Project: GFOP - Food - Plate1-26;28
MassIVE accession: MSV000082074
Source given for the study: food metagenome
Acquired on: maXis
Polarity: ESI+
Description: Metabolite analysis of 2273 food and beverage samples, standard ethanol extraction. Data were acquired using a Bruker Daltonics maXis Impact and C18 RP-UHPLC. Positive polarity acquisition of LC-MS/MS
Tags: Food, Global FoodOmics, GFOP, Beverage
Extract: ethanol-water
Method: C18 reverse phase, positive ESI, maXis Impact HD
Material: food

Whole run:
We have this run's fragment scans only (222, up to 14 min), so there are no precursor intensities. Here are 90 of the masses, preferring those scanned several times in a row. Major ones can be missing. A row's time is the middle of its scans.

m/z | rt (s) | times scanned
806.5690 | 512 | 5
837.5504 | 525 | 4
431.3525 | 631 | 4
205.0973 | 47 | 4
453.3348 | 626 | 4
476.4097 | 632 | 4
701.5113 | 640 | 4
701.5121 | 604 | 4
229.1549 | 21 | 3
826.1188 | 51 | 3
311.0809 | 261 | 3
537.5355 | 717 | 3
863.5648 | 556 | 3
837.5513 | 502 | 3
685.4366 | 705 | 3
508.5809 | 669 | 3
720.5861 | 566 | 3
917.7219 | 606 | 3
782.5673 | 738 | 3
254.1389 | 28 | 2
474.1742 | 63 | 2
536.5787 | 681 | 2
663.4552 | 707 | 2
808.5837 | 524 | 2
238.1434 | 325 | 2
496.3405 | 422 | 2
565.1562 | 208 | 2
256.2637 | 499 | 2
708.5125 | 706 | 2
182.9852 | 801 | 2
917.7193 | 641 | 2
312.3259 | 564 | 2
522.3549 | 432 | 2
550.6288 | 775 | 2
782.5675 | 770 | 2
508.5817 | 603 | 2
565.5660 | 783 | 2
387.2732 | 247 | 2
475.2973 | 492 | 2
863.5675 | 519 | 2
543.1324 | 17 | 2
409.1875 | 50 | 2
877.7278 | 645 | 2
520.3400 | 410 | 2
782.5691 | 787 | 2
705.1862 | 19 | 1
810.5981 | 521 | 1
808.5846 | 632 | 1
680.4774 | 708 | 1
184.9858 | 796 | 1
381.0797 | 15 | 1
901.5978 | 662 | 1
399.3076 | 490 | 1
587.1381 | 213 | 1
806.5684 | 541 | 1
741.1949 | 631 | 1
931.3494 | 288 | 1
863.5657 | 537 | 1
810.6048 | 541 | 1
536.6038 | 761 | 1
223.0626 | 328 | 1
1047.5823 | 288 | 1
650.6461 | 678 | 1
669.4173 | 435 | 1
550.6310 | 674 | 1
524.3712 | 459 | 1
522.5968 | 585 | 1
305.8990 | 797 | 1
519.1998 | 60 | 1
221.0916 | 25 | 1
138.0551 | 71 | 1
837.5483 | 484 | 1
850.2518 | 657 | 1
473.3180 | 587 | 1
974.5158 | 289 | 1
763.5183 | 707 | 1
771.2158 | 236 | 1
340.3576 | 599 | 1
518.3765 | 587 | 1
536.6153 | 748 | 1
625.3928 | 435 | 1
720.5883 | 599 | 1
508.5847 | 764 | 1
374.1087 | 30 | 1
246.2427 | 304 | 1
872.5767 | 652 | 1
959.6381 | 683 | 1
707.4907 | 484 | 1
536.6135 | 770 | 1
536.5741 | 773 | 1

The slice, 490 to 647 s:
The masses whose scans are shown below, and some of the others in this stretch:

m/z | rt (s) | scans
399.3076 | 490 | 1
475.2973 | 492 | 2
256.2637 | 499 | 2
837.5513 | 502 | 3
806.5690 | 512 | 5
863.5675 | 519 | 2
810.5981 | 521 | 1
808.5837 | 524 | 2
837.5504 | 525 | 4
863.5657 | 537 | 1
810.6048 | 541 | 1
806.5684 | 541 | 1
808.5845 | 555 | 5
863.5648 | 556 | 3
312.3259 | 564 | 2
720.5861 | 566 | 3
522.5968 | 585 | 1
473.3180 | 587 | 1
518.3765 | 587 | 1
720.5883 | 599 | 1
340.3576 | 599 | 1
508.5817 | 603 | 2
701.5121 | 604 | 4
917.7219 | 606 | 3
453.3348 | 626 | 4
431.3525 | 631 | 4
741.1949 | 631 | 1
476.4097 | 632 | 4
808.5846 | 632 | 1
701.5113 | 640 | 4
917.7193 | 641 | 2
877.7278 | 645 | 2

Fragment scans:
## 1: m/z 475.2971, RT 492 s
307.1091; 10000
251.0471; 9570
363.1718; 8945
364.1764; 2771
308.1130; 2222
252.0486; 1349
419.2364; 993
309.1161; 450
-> Ion C28H44O4P+, likely [M+H]+ of C28H43O4P; structure open.

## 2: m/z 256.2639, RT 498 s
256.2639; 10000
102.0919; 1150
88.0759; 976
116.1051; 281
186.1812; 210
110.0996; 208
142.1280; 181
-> Likely Palmitamide, CCCCCCCCCCCCCCCC(N)=O or a close isomer (C16H33NO, [M+H]+).
Annotated peaks:
- m/z 88.0759 C4H10NO+
- m/z 102.0919 C5H12NO+
- m/z 256.2639 precursor

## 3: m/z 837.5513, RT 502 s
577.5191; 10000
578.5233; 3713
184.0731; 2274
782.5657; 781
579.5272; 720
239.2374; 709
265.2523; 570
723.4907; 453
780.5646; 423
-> Ion formula C43H82O13P+; adduct and structure open.

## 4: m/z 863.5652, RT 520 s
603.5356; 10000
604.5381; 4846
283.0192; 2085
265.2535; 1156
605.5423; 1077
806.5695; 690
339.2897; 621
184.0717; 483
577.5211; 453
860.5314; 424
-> Ion C45H84O13P+, likely [M+H]+ of C45H83O13P; structure open.
Annotated peaks:
- m/z 265.2535 C18H33O+
- m/z 339.2897 C21H39O3+
- m/z 577.5211 C37H69O4+
- m/z 603.5356 C39H71O4+

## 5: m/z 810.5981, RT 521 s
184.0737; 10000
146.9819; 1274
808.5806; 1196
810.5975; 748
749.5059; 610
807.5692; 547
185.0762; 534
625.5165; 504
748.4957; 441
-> Ion C46H85NO8P+, likely [M+H]+ of C46H84NO8P; structure open. A better scan would help confirm this.
Annotated peaks:
- m/z 184.0737 C5H15NO4P+
- m/z 810.5975 precursor

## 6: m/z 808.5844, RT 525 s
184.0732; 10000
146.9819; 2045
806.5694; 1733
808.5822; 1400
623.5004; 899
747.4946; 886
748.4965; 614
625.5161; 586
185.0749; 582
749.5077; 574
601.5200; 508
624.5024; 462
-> Ion formula probably C44H84NNaO8P+. Another ion of the same compound would help confirm this.
Annotated peaks:
- m/z 146.9819 C2H5NaO4P+
- m/z 808.5822 precursor

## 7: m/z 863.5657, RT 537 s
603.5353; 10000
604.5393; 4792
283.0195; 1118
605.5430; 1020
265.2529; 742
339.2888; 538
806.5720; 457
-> Likely the lipid PI 36:2 (C45H83O13P, [M+H]+). Another ion of the same compound would help confirm this.
Annotated peaks:
- m/z 265.2529 C18H33O+
- m/z 603.5353 C39H71O4+

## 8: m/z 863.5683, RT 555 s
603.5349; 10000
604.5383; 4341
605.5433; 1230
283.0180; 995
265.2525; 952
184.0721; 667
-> Ion C45H84O13P+, likely [M+H]+ of C45H83O13P; structure open.
Annotated peaks:
- m/z 265.2525 C18H33O+
- m/z 603.5349 C39H71O4+

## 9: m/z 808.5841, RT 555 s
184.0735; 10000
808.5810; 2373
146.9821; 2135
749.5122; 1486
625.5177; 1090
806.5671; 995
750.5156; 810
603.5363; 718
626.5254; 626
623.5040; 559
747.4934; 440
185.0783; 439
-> Ion formula probably C44H84NNaO8P+. Another ion of the same compound would help confirm this.
Annotated peaks:
- m/z 146.9821 C2H5NaO4P+
- m/z 603.5363 C39H71O4+
- m/z 626.5254 C35H74NNaO4P+
- m/z 749.5122 C41H75NaO8P+ (C3H9N lost)
- m/z 808.5810 precursor

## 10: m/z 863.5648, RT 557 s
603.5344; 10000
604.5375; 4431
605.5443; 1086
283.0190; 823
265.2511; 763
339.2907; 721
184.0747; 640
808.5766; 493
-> Ion formula probably C45H84O13P+.

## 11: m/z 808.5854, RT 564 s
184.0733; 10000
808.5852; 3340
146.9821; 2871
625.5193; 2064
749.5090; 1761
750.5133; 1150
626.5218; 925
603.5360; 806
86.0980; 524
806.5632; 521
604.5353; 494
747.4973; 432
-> Ion formula probably C44H84NNaO8P+. Another ion of the same compound would help confirm this.
Annotated peaks:
- m/z 146.9821 C2H5NaO4P+
- m/z 808.5852 precursor

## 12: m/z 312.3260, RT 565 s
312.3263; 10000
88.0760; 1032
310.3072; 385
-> Ion C20H42NO+, likely [M+H]+ of C20H41NO; structure open.
Annotated peaks:
- m/z 88.0760 C4H10NO+
- m/z 312.3263 precursor

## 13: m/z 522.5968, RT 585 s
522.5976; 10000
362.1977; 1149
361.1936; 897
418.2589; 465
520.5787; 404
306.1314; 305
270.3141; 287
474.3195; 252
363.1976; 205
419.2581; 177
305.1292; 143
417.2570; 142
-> Ion formula C36H76N+; adduct and structure open. A better scan would help confirm this.

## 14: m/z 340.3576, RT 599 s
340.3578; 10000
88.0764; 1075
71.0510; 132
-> [M+H]+ of C22H45NO; a weak lead is N-octadecylbutanamide, CCCCCCCCCCCCCCCCCCNC(=O)CCC or something close to it.
Annotated peaks:
- m/z 88.0764 C4H10NO+
- m/z 340.3578 precursor
Structure candidates for C22H45NO [M+H]+, most likely first:
- 41% N-octadecylbutanamide, CCCCCCCCCCCCCCCCCCNC(=O)CCC
- 4% Docosanamide, CCCCCCCCCCCCCCCCCCCCCC(N)=O
- 55% not listed

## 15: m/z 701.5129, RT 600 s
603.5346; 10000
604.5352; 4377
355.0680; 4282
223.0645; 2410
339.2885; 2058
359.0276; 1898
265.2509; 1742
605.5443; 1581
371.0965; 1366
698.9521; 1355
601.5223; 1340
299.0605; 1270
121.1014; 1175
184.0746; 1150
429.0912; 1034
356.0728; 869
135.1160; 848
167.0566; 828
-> Ion formula C39H74O8P+; adduct and structure open. A better scan would help confirm this.

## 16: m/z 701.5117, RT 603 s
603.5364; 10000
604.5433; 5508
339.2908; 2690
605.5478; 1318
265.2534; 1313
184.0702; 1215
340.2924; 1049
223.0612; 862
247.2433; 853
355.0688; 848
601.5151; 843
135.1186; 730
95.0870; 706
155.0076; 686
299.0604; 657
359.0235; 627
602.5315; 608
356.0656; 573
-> Ion C39H74O8P+, likely [M+H]+ of C39H73O8P; structure open. Class: Glycerophospholipids.
Annotated peaks:
- m/z 223.0612 C11H11O5+
- m/z 247.2433 C18H31+
- m/z 265.2534 C18H33O+
- m/z 339.2908 C21H39O3+
- m/z 603.5364 C39H71O4+ (H3PO4 lost)
- m/z 604.5433 C39H72O4+•

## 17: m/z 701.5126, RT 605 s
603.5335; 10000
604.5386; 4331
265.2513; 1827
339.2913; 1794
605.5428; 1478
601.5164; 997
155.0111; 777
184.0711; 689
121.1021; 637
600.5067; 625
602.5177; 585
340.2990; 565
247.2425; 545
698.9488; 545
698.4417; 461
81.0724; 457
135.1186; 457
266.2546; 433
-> Ion formula probably C39H74O8P+. A better scan would help confirm this.

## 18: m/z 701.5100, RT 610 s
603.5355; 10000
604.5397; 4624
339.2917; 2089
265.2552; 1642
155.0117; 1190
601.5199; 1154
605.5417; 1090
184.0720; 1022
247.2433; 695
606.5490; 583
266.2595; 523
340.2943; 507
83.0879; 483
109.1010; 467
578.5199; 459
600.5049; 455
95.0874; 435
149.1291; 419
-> [M+H]+ of C39H73O8P; a weak lead is 1-palmitoyl-2-linoleoyl-glycero-3-phosphoethanol, CCCCCC=CCC=CCCCCCCCC(=O)OC(COC(=O)CCCCCCCCCCCCCCC)COP(=O)(O)OCC or something close to it. A better scan would help confirm this.
Annotated peaks:
- m/z 109.1010 C8H13+
- m/z 155.0117 C3H8O5P+
- m/z 247.2433 C18H31+
- m/z 601.5199 C39H69O4+
- m/z 603.5355 C39H71O4+ (H3PO4 lost)

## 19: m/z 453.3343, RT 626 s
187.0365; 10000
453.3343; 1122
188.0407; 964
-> Ion formula probably C28H46NaO3+.
Annotated peaks:
- m/z 187.0365 C9H8NaO3+
- m/z 453.3343 precursor
Structure candidates for C28H46O3 [M+Na]+, most likely first:
- 11% Cc1c(O)cc2c(c1C=O)OC(C)(CCCC(C)CCCC(C)CCCC(C)C)CC2
- 10% Cc1cc(O)c(C=O)c2c1OC(C)(CCCC(C)CCCC(C)CCCC(C)C)CC2
- 6% CC(=O)c1c(O)ccc2c1OC(C)(CCCC(C)CCCC(C)CCCC(C)C)CC2
- 4% CC(=O)c1cc2c(cc1O)OC(C)(CCCC(C)CCCC(C)CCCC(C)C)CC2
- 69% not listed

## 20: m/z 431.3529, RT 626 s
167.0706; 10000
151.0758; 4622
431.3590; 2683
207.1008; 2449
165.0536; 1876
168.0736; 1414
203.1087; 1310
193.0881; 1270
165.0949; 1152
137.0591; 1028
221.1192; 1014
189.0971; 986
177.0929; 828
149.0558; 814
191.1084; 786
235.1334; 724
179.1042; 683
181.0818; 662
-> Ion formula probably C28H47O3+. A better scan would help confirm this.
Annotated peaks:
- m/z 151.0758 C9H11O2+
- m/z 167.0706 C9H11O3+
- m/z 235.1334 C14H19O3+

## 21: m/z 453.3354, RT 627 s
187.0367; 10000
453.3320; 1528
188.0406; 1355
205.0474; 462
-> Ion formula probably C28H46NaO3+.
Annotated peaks:
- m/z 187.0367 C9H8NaO3+
- m/z 453.3320 precursor
Structure candidates for C28H46O3 [M+Na]+, most likely first:
- 11% Cc1c(O)cc2c(c1C=O)OC(C)(CCCC(C)CCCC(C)CCCC(C)C)CC2
- 10% Cc1cc(O)c(C=O)c2c1OC(C)(CCCC(C)CCCC(C)CCCC(C)C)CC2
- 6% CC(=O)c1c(O)ccc2c1OC(C)(CCCC(C)CCCC(C)CCCC(C)C)CC2
- 4% CC(=O)c1cc2c(cc1O)OC(C)(CCCC(C)CCCC(C)CCCC(C)C)CC2
- 69% not listed

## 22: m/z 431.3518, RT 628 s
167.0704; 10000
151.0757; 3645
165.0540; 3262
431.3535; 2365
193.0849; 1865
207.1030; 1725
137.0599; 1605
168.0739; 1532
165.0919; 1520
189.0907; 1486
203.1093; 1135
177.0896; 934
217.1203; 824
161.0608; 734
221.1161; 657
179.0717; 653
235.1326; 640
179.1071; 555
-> Ion C28H47O3+, likely [M+H]+ of C28H46O3; structure open.
Annotated peaks:
- m/z 137.0599 C8H9O2+
- m/z 151.0757 C9H11O2+
- m/z 161.0608 C10H9O2+
- m/z 165.0919 C10H13O2+
- m/z 167.0704 C9H11O3+
- m/z 179.0717 C10H11O3+
- m/z 179.1071 C11H15O2+
- m/z 189.0907 C12H13O2+
- m/z 207.1030 C12H15O3+
- m/z 431.3535 precursor
Structure candidates for C28H46O3 [M+H]+, most likely first:
- 11% CC1=C(C)C2=C(CCC(C)(CCCC(C)CCCC(C)CCCC(C)C)O2)C(=O)C1=O
- 6% CC(=CCC1=C(O)C(C)=C(C)C(=O)C1=O)CCCC(C)CCCC(C)CCCC(C)C
- 5% Cc1c(O)cc2c(c1C)OC(C)(CCCC(C)CCCC(C)CCCC(C)C)CC2=O
- 3% Cc1c(O)cc2c(c1C=O)OC(C)(CCCC(C)CCCC(C)CCCC(C)C)CC2
- 75% not listed

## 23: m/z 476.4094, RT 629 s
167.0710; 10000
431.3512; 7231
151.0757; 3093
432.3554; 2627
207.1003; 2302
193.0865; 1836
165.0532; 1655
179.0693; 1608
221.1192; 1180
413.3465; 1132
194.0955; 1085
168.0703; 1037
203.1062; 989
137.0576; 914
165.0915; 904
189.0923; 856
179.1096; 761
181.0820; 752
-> Small ions: 167.0710 C9H11O3+, 165.0915 C10H13O2+.

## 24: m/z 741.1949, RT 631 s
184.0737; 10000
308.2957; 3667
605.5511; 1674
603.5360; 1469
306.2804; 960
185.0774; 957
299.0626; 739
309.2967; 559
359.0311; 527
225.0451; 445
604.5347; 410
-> Reads as siloxane background ion. A better scan would help confirm this.

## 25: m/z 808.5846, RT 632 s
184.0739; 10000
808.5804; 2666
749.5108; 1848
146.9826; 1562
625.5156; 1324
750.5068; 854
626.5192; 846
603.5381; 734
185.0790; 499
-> Ion formula probably C44H84NNaO8P+. Another ion of the same compound would help confirm this.
Annotated peaks:
- m/z 146.9826 C2H5NaO4P+
- m/z 603.5381 C39H71O4+
- m/z 749.5108 C41H75NaO8P+ (C3H9N lost)
- m/z 750.5068 C40H74NNaO8P+ (C4H10 lost)
- m/z 808.5804 precursor

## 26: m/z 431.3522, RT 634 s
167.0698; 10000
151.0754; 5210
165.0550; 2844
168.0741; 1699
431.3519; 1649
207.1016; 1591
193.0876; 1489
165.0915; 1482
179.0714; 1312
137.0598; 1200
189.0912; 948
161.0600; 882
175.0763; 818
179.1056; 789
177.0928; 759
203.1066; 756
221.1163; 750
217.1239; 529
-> Ion C28H47O3+, likely [M+H]+ of C28H46O3; structure open.
Annotated peaks:
- m/z 137.0598 C8H9O2+
- m/z 151.0754 C9H11O2+
- m/z 161.0600 C10H9O2+
- m/z 165.0550 C9H9O3+
- m/z 165.0915 C10H13O2+
- m/z 175.0763 C11H11O2+
- m/z 179.0714 C10H11O3+
- m/z 189.0912 C12H13O2+
- m/z 203.1066 C13H15O2+
- m/z 207.1016 C12H15O3+
- m/z 217.1239 C14H17O2+
- m/z 431.3519 precursor
Structure candidates for C28H46O3 [M+H]+, most likely first:
- 11% CC1=C(C)C2=C(CCC(C)(CCCC(C)CCCC(C)CCCC(C)C)O2)C(=O)C1=O
- 6% CC(=CCC1=C(O)C(C)=C(C)C(=O)C1=O)CCCC(C)CCCC(C)CCCC(C)C
- 5% Cc1c(O)cc2c(c1C)OC(C)(CCCC(C)CCCC(C)CCCC(C)C)CC2=O
- 3% Cc1c(O)cc2c(c1C=O)OC(C)(CCCC(C)CCCC(C)CCCC(C)C)CC2
- 75% not listed

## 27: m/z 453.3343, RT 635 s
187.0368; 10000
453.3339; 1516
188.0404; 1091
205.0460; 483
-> Elutes with scan 22, and together they fit one molecule, C28H46O3, as [M+H]+ there and [M+Na]+ here. That would make the ion C28H46NaO3+.
Annotated peaks:
- m/z 187.0368 C9H8NaO3+
- m/z 453.3339 precursor
Structure candidates for C28H46O3 [M+Na]+, most likely first:
- 11% Cc1c(O)cc2c(c1C=O)OC(C)(CCCC(C)CCCC(C)CCCC(C)C)CC2
- 10% Cc1cc(O)c(C=O)c2c1OC(C)(CCCC(C)CCCC(C)CCCC(C)C)CC2
- 6% CC(=O)c1c(O)ccc2c1OC(C)(CCCC(C)CCCC(C)CCCC(C)C)CC2
- 4% CC(=O)c1cc2c(cc1O)OC(C)(CCCC(C)CCCC(C)CCCC(C)C)CC2
- 69% not listed

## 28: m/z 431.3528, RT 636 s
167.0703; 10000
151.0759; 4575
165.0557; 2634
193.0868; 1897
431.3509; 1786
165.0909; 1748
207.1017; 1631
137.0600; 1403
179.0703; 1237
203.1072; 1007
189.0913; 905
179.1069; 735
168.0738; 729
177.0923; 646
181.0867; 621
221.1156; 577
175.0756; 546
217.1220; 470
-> Ion C28H47O3+, likely [M+H]+ of C28H46O3; structure open.
Annotated peaks:
- m/z 137.0600 C8H9O2+
- m/z 151.0759 C9H11O2+
- m/z 165.0557 C9H9O3+
- m/z 165.0909 C10H13O2+
- m/z 167.0703 C9H11O3+
- m/z 175.0756 C11H11O2+
- m/z 177.0923 C11H13O2+
- m/z 179.0703 C10H11O3+
- m/z 179.1069 C11H15O2+
- m/z 181.0867 C10H13O3+
- m/z 189.0913 C12H13O2+
- m/z 193.0868 C11H13O3+
- m/z 203.1072 C13H15O2+
- m/z 207.1017 C12H15O3+
- m/z 431.3509 precursor
Structure candidates for C28H46O3 [M+H]+, most likely first:
- 11% CC1=C(C)C2=C(CCC(C)(CCCC(C)CCCC(C)CCCC(C)C)O2)C(=O)C1=O
- 6% CC(=CCC1=C(O)C(C)=C(C)C(=O)C1=O)CCCC(C)CCCC(C)CCCC(C)C
- 5% Cc1c(O)cc2c(c1C)OC(C)(CCCC(C)CCCC(C)CCCC(C)C)CC2=O
- 3% Cc1c(O)cc2c(c1C=O)OC(C)(CCCC(C)CCCC(C)CCCC(C)C)CC2
- 75% not listed

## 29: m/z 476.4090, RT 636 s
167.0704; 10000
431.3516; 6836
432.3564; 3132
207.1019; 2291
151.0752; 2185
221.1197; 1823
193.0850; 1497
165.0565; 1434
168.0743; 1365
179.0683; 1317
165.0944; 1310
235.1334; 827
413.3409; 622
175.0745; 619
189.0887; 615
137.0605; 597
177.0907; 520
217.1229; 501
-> Precursor loses C2H7N to 431.3516. Small ions: 137.0605 C8H9O2+.

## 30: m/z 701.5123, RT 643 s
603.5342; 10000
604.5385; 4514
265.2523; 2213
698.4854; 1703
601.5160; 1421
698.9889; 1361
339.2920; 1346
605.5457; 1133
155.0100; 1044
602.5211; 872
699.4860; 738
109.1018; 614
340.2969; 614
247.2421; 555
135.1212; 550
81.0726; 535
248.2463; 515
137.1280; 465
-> Ion formula C39H74O8P+; adduct and structure open.

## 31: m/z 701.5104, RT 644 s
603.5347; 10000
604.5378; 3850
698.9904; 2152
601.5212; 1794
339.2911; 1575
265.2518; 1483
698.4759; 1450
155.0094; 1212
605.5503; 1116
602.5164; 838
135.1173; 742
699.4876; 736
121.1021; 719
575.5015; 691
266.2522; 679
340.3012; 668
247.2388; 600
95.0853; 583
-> Ion formula C39H74O8P+; adduct and structure open.

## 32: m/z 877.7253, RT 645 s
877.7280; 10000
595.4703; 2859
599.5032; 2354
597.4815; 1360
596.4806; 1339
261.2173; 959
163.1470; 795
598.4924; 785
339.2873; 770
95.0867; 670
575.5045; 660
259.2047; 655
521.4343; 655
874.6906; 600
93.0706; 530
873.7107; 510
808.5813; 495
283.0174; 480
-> Ion formula probably C55H98NaO6+.
Annotated peaks:
- m/z 93.0706 C7H9+
- m/z 95.0867 C7H11+
- m/z 259.2047 C16H28NaO+
- m/z 339.2873 C19H40NaO3+
- m/z 521.4343 C34H58NaO2+
- m/z 595.4703 C37H64NaO4+
- m/z 599.5032 C37H68NaO4+
- m/z 877.7280 precursor

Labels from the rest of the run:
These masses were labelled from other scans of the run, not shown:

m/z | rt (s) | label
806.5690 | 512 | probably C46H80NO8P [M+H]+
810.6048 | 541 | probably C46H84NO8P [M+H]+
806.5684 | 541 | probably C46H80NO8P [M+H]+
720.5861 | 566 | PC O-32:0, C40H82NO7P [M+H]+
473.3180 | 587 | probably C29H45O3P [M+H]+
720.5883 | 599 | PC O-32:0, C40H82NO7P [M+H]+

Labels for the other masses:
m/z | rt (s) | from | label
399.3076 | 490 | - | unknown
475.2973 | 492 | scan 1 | probably C28H43O4P [M+H]+
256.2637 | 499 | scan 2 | likely Palmitamide or an isomer, C16H33NO [M+H]+, usually a lab contaminant
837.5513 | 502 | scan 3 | probably C43H82O13P+
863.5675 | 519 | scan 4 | probably C45H83O13P [M+H]+
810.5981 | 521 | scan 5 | probably C46H84NO8P [M+H]+
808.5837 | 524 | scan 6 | tentatively C44H84NNaO8P+
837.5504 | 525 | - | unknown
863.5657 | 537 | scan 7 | likely PI 36:2, C45H83O13P [M+H]+
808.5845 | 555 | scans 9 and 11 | tentatively C44H84NNaO8P+
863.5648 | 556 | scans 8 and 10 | probably C45H83O13P [M+H]+
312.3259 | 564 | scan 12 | probably C20H41NO [M+H]+
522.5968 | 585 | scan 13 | probably C36H76N+
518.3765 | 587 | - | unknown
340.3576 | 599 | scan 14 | tentatively N-octadecylbutanamide or an isomer, C22H45NO [M+H]+
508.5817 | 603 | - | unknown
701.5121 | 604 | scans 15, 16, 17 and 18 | tentatively 1-palmitoyl-2-linoleoyl-glycero-3-phosphoethanol or an isomer, C39H73O8P [M+H]+
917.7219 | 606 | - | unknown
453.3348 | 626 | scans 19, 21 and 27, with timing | probably [M+Na]+ of the molecule that gives 431.3525 (C28H46O3)
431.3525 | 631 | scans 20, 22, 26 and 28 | probably C28H46O3 [M+H]+
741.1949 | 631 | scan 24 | probably a siloxane background ion
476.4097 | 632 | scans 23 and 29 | unknown
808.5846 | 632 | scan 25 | tentatively C44H84NNaO8P+
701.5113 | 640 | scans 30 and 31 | probably C39H74O8P+
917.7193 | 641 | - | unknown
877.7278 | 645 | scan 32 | tentatively C55H98NaO6+

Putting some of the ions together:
- At 631 s, 2 masses probably come from one molecule, C28H46O3: 431.3525 [M+H]+ and 453.3348 [M+Na]+.